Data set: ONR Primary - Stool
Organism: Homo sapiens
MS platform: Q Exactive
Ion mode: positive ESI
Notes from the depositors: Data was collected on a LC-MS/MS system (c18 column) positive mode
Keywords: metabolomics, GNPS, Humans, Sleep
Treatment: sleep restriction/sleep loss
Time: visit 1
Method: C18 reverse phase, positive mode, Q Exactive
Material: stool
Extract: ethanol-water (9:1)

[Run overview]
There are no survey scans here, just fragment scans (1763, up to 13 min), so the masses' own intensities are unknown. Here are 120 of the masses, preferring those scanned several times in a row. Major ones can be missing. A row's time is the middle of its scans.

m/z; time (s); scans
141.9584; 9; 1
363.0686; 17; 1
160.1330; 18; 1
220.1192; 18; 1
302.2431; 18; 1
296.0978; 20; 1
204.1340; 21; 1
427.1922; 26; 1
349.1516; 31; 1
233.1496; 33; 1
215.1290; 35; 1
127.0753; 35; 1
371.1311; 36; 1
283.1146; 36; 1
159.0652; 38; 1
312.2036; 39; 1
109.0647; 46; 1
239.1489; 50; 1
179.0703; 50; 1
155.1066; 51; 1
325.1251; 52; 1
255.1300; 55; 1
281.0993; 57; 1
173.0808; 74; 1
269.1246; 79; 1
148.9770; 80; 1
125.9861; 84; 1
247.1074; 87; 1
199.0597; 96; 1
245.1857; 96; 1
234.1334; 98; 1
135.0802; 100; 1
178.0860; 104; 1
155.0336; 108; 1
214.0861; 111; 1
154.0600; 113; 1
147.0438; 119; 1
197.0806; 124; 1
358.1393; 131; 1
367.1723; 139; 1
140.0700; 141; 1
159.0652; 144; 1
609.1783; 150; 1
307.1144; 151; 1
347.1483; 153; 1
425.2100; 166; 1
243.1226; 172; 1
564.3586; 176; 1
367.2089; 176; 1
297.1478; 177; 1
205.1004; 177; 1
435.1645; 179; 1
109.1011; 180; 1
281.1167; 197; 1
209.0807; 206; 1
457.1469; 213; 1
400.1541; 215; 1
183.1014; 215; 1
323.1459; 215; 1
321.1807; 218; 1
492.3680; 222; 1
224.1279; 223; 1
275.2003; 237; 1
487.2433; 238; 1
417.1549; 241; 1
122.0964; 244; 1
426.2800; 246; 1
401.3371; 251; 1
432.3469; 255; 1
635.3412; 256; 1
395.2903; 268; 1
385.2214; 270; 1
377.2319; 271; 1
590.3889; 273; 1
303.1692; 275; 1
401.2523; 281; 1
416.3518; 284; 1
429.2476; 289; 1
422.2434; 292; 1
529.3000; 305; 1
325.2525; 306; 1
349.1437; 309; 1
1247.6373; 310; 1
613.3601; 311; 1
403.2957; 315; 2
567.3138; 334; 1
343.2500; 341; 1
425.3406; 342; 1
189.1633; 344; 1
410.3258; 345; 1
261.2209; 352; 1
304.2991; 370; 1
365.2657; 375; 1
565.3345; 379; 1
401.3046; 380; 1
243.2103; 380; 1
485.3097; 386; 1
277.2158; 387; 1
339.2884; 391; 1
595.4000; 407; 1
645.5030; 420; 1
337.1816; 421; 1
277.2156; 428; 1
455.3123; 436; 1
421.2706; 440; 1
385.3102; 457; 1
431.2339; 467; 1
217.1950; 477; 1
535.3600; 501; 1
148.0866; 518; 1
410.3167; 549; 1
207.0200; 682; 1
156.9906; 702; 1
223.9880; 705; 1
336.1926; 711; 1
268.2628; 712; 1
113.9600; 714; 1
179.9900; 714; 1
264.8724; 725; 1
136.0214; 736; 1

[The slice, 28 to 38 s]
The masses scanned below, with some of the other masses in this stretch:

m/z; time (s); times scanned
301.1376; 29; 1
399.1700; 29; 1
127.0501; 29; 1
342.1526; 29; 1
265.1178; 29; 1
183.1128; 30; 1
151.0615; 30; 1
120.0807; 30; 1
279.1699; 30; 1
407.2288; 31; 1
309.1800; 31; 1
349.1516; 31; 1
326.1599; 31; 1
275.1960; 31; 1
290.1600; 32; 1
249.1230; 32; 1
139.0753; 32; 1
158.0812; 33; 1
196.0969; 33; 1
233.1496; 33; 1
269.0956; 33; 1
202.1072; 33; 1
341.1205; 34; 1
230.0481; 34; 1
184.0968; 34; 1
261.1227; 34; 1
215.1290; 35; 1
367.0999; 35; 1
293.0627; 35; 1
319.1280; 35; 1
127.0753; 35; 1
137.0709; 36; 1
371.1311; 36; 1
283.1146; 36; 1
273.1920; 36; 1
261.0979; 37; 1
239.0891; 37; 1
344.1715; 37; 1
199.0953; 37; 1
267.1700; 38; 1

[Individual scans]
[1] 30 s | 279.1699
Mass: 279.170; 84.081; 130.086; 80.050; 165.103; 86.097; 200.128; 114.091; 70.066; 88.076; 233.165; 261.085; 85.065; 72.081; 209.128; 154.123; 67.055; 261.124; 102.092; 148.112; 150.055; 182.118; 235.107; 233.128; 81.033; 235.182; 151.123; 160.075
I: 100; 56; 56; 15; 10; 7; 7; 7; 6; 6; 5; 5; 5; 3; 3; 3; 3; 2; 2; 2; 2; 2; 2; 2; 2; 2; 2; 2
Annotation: Likely formula C15H23N2O3 ([M]+, ion C15H23N2O3+). (p = 0.81). Likely class: Carboxylic acids and derivatives.
Possible structures for C15H23N2O3 [M]+ (probability): CCCC(=O)NC(CCCC[n+]1ccccc1)C(=O)O (in silico), p=21% | not listed, p=79%
Fragment ions: 67.055 C5H7+ | 70.066 C4H8N+ | 72.081 C4H10N+ | 80.050 C5H6N+ loss of C10H17NO3 | 84.081 C5H10N+ loss of C10H13NO3 | 85.065 C5H9O+ loss of C10H14N2O2 | 86.097 C5H12N+ loss of C10H11NO3 | 88.076 C4H10NO+ loss of C11H13NO2 | 102.092 C5H12NO+ loss of C10H11NO2 | 114.091 C6H12NO+ loss of C9H11NO2 | 130.086 C6H12NO2+ loss of C9H11NO | 154.123 C9H16NO+ loss of C6H7NO2 | 165.103 C9H13N2O+ loss of C6H10O2 | 200.128 C10H18NO3+ loss of C5H5N | 209.128 C11H17N2O2+ loss of C4H6O | 233.165 C14H21N2O+ loss of CH2O2 | 279.170 C15H23N2O3+ precursor

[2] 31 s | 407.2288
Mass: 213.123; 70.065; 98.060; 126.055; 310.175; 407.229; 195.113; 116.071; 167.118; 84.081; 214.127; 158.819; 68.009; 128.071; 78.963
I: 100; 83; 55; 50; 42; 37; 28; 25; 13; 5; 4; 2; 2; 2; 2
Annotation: Likely formula C20H30N4O5 ([M+H]+, ion C20H31N4O5+). (p = 0.98).
Possible structures for C20H30N4O5 [M+H]+ (probability): O=C(O)C1CCCN1C(=O)C1CCCN1C(=O)C1CCCN1C(=O)C1CCCN1 (in silico), p=22% | O=C(OC(=O)C1CCCN1C(=O)C1CCCN1)C1CCCN1C(=O)C1CCCN1, p=4% | not listed, p=74%
Fragment ions: 70.065 C4H8N+ | 84.081 C5H10N+ | 98.060 C5H8NO+ | 116.071 C5H10NO2+ | 126.055 C6H8NO2+ | 167.118 C9H15N2O+ | 195.113 C10H15N2O2+ | 213.123 C10H17N2O3+ loss of C10H14N2O2 | 310.175 C15H24N3O4+ loss of C5H7NO | 407.229 C20H31N4O5+ precursor

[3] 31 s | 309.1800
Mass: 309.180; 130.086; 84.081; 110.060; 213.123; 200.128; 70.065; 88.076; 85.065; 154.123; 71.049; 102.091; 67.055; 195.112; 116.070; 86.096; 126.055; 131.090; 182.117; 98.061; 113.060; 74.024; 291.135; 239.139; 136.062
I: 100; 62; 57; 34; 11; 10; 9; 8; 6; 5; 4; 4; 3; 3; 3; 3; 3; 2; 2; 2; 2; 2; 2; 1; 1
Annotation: Ion formula probably C16H25N2O4+. (p = 0.81).
Fragment ions: 67.055 C5H7+ | 70.065 C4H8N+ | 71.049 C4H7O+ | 84.081 C5H10N+ | 85.065 C5H9O+ | 86.096 C5H12N+ | 88.076 C4H10NO+ | 102.091 C5H12NO+ | 110.060 C6H8NO+ loss of C10H17NO3 | 116.070 C5H10NO2+ loss of C11H15NO2 | 126.055 C6H8NO2+ loss of C10H17NO2 | 130.086 C6H12NO2+ loss of C10H13NO2 | 154.123 C9H16NO+ loss of C7H9NO3 | 195.112 C10H15N2O2+ loss of C6H10O2 | 200.128 C10H18NO3+ loss of C6H7NO | 213.123 C10H17N2O3+ loss of C6H8O | 309.180 C16H25N2O4+ precursor

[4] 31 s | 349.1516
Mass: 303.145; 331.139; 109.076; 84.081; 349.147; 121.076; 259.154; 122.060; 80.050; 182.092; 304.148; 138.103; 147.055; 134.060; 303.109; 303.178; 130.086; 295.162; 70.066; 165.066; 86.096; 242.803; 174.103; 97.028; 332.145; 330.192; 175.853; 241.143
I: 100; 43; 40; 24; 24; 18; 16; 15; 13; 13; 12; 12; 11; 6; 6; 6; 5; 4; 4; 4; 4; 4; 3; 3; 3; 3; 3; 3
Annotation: Ion formula probably C16H21N4O5+. (p = 0.54).
Fragment ions: 70.066 C4H8N+ | 80.050 C5H6N+ | 84.081 C5H10N+ | 109.076 C6H9N2+ | 121.076 C7H9N2+ | 122.060 C7H8NO+ | 130.086 C6H12NO2+ | 134.060 C8H8NO+ | 138.103 C7H12N3+ | 147.055 C8H7N2O+ | 165.066 C8H9N2O2+ loss of C8H12N2O3 | 182.092 C8H12N3O2+ loss of C8H9NO3 | 303.109 C14H15N4O4+ loss of C2H6O | 303.145 C15H19N4O3+ loss of CH2O2 | 331.139 C16H19N4O4+ loss of H2O | 349.147 C16H21N4O5+ precursor

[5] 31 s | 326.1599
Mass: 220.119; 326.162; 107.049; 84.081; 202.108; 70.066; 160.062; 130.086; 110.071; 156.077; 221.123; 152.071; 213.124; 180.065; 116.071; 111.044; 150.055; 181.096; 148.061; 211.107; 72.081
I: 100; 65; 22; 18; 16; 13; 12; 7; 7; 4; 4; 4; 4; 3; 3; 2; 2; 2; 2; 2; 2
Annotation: Ion formula probably C16H24NO6+. The call may need more than this one scan.

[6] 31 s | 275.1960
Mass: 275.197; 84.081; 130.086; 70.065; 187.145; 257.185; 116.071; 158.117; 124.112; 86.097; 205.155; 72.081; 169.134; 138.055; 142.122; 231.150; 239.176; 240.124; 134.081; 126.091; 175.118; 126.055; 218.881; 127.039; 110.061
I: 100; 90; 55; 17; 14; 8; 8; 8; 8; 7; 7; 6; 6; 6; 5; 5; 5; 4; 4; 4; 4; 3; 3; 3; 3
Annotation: Likely formula C13H26N2O4 ([M+H]+, ion C13H27N2O4+). (p = 0.95). Likely class: Carboxylic acids and derivatives.
Possible structures for C13H26N2O4 [M+H]+ (probability): CCCC(=O)NC(CCCCNCC(C)O)C(=O)O (in silico), p=13% | not listed, p=87%
Fragment ions: 70.065 C4H8N+ | 72.081 C4H10N+ | 84.081 C5H10N+ loss of C8H17NO4 | 86.097 C5H12N+ loss of C8H15NO4 | 116.071 C5H10NO2+ loss of C8H17NO2 | 124.112 C8H14N+ loss of C5H13NO4 | 126.091 C7H12NO+ loss of C6H15NO3 | 130.086 C6H12NO2+ loss of C7H15NO2 | 134.081 C5H12NO3+ loss of C8H15NO | 138.055 C7H8NO2+ | 142.122 C8H16NO+ loss of C5H11NO3 | 158.117 C8H16NO2+ loss of C5H11NO2 | 169.134 C9H17N2O+ loss of C4H10O3 | 187.145 C9H19N2O2+ loss of C4H8O2 | 205.155 C9H21N2O3+ loss of C4H6O | 239.176 C13H23N2O2+ loss of 2 H2O | 257.185 C13H25N2O3+ loss of H2O | 275.197 C13H27N2O4+ precursor

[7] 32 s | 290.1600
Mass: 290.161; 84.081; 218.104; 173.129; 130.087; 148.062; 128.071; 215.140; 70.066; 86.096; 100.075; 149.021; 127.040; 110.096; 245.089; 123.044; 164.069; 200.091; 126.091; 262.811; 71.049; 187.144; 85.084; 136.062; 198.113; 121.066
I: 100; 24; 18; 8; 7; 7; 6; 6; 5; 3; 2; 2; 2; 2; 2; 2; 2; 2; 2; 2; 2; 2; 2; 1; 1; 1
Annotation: Small ions: 173.129 C8H17N2O2+, 148.062 C6H6N5+, 130.087 C6H12NO2+, 128.071 C6H10NO2+, 127.040 C6H7O3+, 110.096 C7H12N+, 100.075 C5H10NO+, 86.096 C5H12N+, 84.081 C5H10N+, 71.049 C4H7O+, 70.066 C4H8N+. Often a marker: 84.081 (lysine or pipecolate immonium), 70.066 (proline immonium); isomers are possible.

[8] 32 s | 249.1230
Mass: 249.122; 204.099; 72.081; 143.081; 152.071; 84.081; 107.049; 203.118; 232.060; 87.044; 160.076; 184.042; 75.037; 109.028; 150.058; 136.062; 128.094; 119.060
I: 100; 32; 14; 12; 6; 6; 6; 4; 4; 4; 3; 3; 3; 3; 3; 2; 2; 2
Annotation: Precursor loses CH2O2 to 203.118. Small ions: 152.071 C8H10NO2+, 143.081 C6H11N2O2+, 119.060 C7H7N2+, 109.028 C6H5O2+, 107.049 C7H7O+, 87.044 C4H7O2+, 84.081 C5H10N+, 72.081 C4H10N+. Often a marker: 84.081 (lysine or pipecolate immonium); isomers are possible.

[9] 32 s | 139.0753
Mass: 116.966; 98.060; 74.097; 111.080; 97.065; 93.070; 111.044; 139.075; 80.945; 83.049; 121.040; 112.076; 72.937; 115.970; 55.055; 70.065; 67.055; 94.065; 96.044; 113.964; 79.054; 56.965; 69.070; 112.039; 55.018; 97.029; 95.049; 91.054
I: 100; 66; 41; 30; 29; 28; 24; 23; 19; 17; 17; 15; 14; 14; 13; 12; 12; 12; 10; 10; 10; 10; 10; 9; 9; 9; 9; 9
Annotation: Precursor loses CO to 111.080, C2H4 to 111.044, C2H2O to 97.065, CH2O2 to 93.070. Small ions: 111.080 C7H11O+, 111.044 C6H7O2+, 98.060 C5H8NO+, 97.065 C6H9O+, 97.029 C5H5O2+, 96.044 C5H6NO+, 95.049 C6H7O+, 94.065 C6H8N+, 93.070 C7H9+, 91.054 C7H7+, 83.049 C5H7O+, 79.054 C6H7+, 74.097 C4H12N+, 70.065 C4H8N+, 69.070 C5H9+, 67.055 C5H7+, 55.055 C4H7+, 55.018 C3H3O+.

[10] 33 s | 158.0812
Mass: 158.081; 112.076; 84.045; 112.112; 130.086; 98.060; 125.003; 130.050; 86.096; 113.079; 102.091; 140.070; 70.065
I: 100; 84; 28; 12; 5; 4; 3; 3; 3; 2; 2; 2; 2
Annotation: The ion is C7H12NO3+. (p = 1.00). Likely class: Carboxylic acids and derivatives.
Possible structures (probability): 2-(ethylamino)pentanedioic acid, CCNC(CCC(=O)O)C(=O)O as [M+H-H2O]+, p=10% | 1-ethyl-5-oxopyrrolidine-2-carboxylic acid, CCN1C(=O)CCC1C(=O)O as [M+H]+, p=6% | not listed, p=84%
Fragment ions: 84.045 C4H6NO+ loss of C3H6O2 | 98.060 C5H8NO+ loss of C2H4O2 | 112.076 C6H10NO+ loss of CH2O2 | 130.086 C6H12NO2+ loss of CO | 158.081 C7H12NO3+ precursor

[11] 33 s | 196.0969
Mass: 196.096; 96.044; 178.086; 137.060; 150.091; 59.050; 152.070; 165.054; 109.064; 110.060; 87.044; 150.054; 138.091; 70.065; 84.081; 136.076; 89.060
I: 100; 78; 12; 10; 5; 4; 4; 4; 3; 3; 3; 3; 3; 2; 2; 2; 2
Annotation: The ion is C10H14NO3+. (p = 1.00).
Fragment ions: 59.050 C3H7O+ loss of C7H7NO2 | 96.044 C5H6NO+ loss of C5H8O2 | 109.064 C7H9O+ loss of C3H5NO2 | 137.060 C8H9O2+ loss of C2H5NO | 150.091 C9H12NO+ loss of CH2O2 | 152.070 C8H10NO2+ loss of C2H4O | 165.054 C9H9O3+ loss of CH5N | 178.086 C10H12NO2+ loss of H2O | 196.096 C10H14NO3+ precursor

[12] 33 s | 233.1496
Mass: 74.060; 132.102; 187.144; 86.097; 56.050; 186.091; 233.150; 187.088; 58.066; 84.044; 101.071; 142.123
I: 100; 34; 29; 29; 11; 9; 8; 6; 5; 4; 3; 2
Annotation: Likely formula C10H20N2O4 ([M+H]+, ion C10H21N2O4+). (p = 0.98). Likely class: Carboxylic acids and derivatives.
Fragment ions: 56.050 C3H6N+ loss of C7H15NO4 | 58.066 C3H8N+ loss of C7H13NO4 | 74.060 C3H8NO+ loss of C7H13NO3 | 86.097 C5H12N+ loss of C5H9NO4 | 132.102 C6H14NO2+ loss of C4H7NO2 | 187.144 C9H19N2O2+ loss of CH2O2 | 233.150 C10H21N2O4+ precursor

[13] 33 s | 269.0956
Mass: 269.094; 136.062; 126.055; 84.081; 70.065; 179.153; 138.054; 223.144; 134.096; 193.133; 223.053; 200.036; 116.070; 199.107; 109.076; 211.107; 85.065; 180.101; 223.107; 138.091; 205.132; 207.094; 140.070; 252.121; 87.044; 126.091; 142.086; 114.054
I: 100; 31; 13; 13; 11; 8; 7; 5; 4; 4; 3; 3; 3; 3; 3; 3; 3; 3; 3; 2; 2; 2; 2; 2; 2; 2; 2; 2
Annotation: Small ions: 138.091 C8H12NO+, 116.070 C5H10NO2+, 114.054 C5H8NO2+, 109.076 C6H9N2+, 87.044 C4H7O2+, 85.065 C5H9O+, 84.081 C5H10N+, 70.065 C4H8N+. Often a marker: 84.081 (lysine or pipecolate immonium), 70.065 (proline immonium); isomers are possible.

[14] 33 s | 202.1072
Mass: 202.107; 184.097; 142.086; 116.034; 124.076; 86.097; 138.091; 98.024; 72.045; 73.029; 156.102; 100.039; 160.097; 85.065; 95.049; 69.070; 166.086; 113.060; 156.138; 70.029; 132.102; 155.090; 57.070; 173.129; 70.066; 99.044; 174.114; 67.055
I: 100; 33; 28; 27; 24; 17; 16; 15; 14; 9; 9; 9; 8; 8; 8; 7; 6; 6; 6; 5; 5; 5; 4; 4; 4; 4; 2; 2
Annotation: The ion is C9H16NO4+. (p = 1.00). Likely class: Organooxygen compounds.
Fragment ions: 57.070 C4H9+ loss of C5H7NO4 | 67.055 C5H7+ loss of C4H9NO4 | 69.070 C5H9+ loss of C4H7NO4 | 70.029 C3H4NO+ loss of C6H12O3 | 70.066 C4H8N+ loss of C5H8O4 | 72.045 C3H6NO+ loss of C6H10O3 | 73.029 C3H5O2+ loss of C6H11NO2 | 85.065 C5H9O+ loss of C4H7NO3 | 86.097 C5H12N+ loss of C4H4O4 | 95.049 C6H7O+ loss of C3H9NO3 | 98.024 C4H4NO2+ loss of C5H12O2 | 99.044 C5H7O2+ loss of C4H9NO2 | 100.039 C4H6NO2+ loss of C5H10O2 | 113.060 C6H9O2+ loss of C3H7NO2 | 116.034 C4H6NO3+ loss of C5H10O | 124.076 C7H10NO+ loss of C2H6O3 | 132.102 C6H14NO2+ loss of C3H2O2 | 138.091 C8H12NO+ loss of CH2O2 + H2O | 142.086 C7H12NO2+ loss of C2H4O2 | 156.102 C8H14NO2+ loss of CH2O2 | 160.097 C7H14NO3+ loss of C2H2O | 166.086 C9H12NO2+ loss of 2 H2O | 184.097 C9H14NO3+ loss of H2O | 202.107 C9H16NO4+ precursor

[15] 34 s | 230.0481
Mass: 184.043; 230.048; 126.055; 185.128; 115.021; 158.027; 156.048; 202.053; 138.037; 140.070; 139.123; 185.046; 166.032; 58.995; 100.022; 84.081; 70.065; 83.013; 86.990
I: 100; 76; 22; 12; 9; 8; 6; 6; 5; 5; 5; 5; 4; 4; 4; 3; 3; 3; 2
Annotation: Likely formula C9H11NO4S ([M+H]+, ion C9H12NO4S+). (p = 0.76). Likely class: Carboxylic acids and derivatives.
Possible structures for C9H11NO4S [M+H]+ (probability): CC1=C(C)C(=O)N(C(CS)C(=O)O)C1=O (in silico), p=7% | CC1=C(O)C(=O)C2(C)SCC(C(=O)O)N12, p=5% | not listed, p=88%
Fragment ions: 115.021 C5H7OS+ loss of C4H5NO3 | 126.055 C6H8NO2+ loss of C3H4O2S | 138.037 C7H8NS+ loss of C2H4O4 | 140.070 C7H10NO2+ loss of C2H2O2S | 156.048 C7H10NOS+ loss of C2H2O3 | 158.027 C6H8NO2S+ loss of C3H4O2 | 184.043 C8H10NO2S+ loss of CH2O2 | 202.053 C8H12NO3S+ loss of CO | 230.048 C9H12NO4S+ precursor

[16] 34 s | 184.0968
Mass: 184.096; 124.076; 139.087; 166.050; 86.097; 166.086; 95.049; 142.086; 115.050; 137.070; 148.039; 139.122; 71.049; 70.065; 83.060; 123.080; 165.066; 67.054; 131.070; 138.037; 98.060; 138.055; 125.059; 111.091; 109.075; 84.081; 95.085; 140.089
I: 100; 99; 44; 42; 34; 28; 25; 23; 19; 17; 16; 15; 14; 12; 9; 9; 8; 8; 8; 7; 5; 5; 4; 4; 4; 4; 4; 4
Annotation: The ion is C9H14NO3+. (p = 0.97).
Fragment ions: 67.054 C5H7+ loss of C4H7NO3 | 70.065 C4H8N+ loss of C5H6O3 | 71.049 C4H7O+ loss of C5H7NO2 | 86.097 C5H12N+ loss of C4H2O3 | 95.049 C6H7O+ loss of C3H7NO2 | 98.060 C5H8NO+ loss of C4H6O2 | 123.080 C8H11O+ loss of CH3NO2 | 124.076 C7H10NO+ loss of C2H4O2 | 125.059 C7H9O2+ loss of C2H5NO | 131.070 C6H11O3+ loss of C3H3N | 138.055 C7H8NO2+ loss of C2H6O | 142.086 C7H12NO2+ loss of C2H2O | 166.086 C9H12NO2+ loss of H2O | 184.096 C9H14NO3+ precursor

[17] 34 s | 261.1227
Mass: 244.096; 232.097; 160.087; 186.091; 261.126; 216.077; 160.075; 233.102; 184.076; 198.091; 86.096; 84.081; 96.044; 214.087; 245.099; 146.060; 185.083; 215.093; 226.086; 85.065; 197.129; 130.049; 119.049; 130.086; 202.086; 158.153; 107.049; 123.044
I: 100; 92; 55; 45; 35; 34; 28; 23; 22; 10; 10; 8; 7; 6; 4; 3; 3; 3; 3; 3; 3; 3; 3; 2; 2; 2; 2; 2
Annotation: Likely formula C14H16N2O3 ([M+H]+, ion C14H17N2O3+). (p = 0.86).
Possible structures for C14H16N2O3 [M+H]+ (probability): O=C(O)CCC1NCCc2c1[nH]c1ccc(O)cc21 (in silico), p=11% | not listed, p=89%
Fragment ions: 84.081 C5H10N+ loss of C9H7NO3 | 86.096 C5H12N+ loss of C9H5NO3 | 96.044 C5H6NO+ loss of C9H11NO2 | 160.075 C10H10NO+ loss of C4H7NO2 | 184.076 C12H10NO+ loss of C2H7NO2 | 186.091 C12H12NO+ loss of C2H5NO2 | 198.091 C13H12NO+ loss of CH5NO2 | 214.087 C13H12NO2+ loss of CH5NO | 232.097 C13H14NO3+ loss of CH3N | 244.096 C14H14NO3+ loss of NH3 | 261.126 C14H17N2O3+ precursor

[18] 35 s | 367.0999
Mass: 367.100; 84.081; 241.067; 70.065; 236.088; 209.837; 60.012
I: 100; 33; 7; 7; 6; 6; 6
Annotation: Small ions: 84.081 C5H10N+, 70.065 C4H8N+. Often a marker: 84.081 (lysine or pipecolate immonium), 70.065 (proline immonium); isomers are possible.

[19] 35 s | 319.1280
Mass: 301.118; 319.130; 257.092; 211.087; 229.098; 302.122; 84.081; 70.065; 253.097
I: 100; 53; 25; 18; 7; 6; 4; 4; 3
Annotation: Ion formula probably C16H19N2O5+. (p = 0.81).
Possible structures for C16H18N2O5 [M+H]+ (probability): OCc1cc2c([nH]c3ccccc32)c(C(O)C(O)C(O)CO)n1, p=6% | 1-(1H-perimidin-2-yl)pentane-1,2,3,4,5-pentol, OCC(O)C(O)C(O)C(O)C1=Nc2cccc3cccc(c23)N1, p=5% | not listed, p=89%
Fragment ions: 211.087 C13H11N2O+ loss of C3H8O4 | 229.098 C13H13N2O2+ loss of C3H6O3 | 257.092 C14H13N2O3+ loss of C2H6O2 | 301.118 C16H17N2O4+ loss of H2O | 319.130 C16H19N2O5+ precursor

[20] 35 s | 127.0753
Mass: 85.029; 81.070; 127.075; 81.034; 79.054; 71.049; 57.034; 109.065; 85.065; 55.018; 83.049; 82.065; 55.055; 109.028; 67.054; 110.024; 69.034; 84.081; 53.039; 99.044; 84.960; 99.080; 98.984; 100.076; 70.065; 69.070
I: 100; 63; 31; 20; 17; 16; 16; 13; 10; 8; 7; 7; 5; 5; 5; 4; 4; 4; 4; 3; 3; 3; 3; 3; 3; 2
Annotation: The ion is C7H11O2+. (p = 1.00).
Fragment ions: 55.018 C3H3O+ loss of C4H8O | 55.055 C4H7+ loss of C3H4O2 | 57.034 C3H5O+ loss of C4H6O | 67.054 C5H7+ loss of C2H4O2 | 71.049 C4H7O+ loss of C3H4O | 79.054 C6H7+ loss of CH4O2 | 81.034 C5H5O+ loss of C2H6O | 81.070 C6H9+ loss of CH2O2 | 83.049 C5H7O+ loss of C2H4O | 85.029 C4H5O2+ loss of C3H6 | 85.065 C5H9O+ loss of C2H2O | 109.065 C7H9O+ loss of H2O | 127.075 C7H11O2+ precursor

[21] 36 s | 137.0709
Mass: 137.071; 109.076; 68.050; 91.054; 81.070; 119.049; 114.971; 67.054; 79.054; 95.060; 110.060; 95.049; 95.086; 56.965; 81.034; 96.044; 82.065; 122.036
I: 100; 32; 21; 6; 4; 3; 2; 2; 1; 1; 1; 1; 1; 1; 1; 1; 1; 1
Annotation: The ion is C7H9N2O+. (p = 0.93).
Fragment ions: 67.054 C5H7+ loss of C2H2N2O | 68.050 C4H6N+ loss of C3H3NO | 79.054 C6H7+ loss of CH2N2O | 81.070 C6H9+ loss of CN2O | 95.060 C5H7N2+ loss of C2H2O | 109.076 C6H9N2+ loss of CO | 110.060 C6H8NO+ loss of HCN | 137.071 C7H9N2O+ precursor

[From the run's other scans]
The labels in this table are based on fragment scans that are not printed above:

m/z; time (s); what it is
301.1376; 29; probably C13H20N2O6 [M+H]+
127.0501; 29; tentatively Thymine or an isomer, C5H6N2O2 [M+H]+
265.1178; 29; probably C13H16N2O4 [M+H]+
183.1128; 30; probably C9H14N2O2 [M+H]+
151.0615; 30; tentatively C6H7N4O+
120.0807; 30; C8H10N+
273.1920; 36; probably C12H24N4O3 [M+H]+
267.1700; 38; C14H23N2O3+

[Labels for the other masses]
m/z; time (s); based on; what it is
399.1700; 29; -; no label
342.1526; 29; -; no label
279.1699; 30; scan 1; probably C15H23N2O3 [M]+
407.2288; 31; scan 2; probably C20H30N4O5 [M+H]+
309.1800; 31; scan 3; tentatively C16H25N2O4+
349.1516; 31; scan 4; tentatively C16H21N4O5+
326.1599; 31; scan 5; tentatively C16H24NO6+
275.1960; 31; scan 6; probably C13H26N2O4 [M+H]+
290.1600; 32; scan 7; no label
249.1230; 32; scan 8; no label
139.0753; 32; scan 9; no label
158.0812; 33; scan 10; C7H12NO3+
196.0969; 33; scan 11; C10H14NO3+
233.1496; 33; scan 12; probably C10H20N2O4 [M+H]+
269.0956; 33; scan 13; no label
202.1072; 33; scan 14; C9H16NO4+
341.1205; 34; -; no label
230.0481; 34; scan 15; probably C9H11NO4S [M+H]+
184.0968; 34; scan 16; C9H14NO3+
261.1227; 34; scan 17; probably C14H16N2O3 [M+H]+
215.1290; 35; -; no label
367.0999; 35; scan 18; no label
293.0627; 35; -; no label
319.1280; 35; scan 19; tentatively C16H19N2O5+
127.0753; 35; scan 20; C7H11O2+
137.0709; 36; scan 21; C7H9N2O+
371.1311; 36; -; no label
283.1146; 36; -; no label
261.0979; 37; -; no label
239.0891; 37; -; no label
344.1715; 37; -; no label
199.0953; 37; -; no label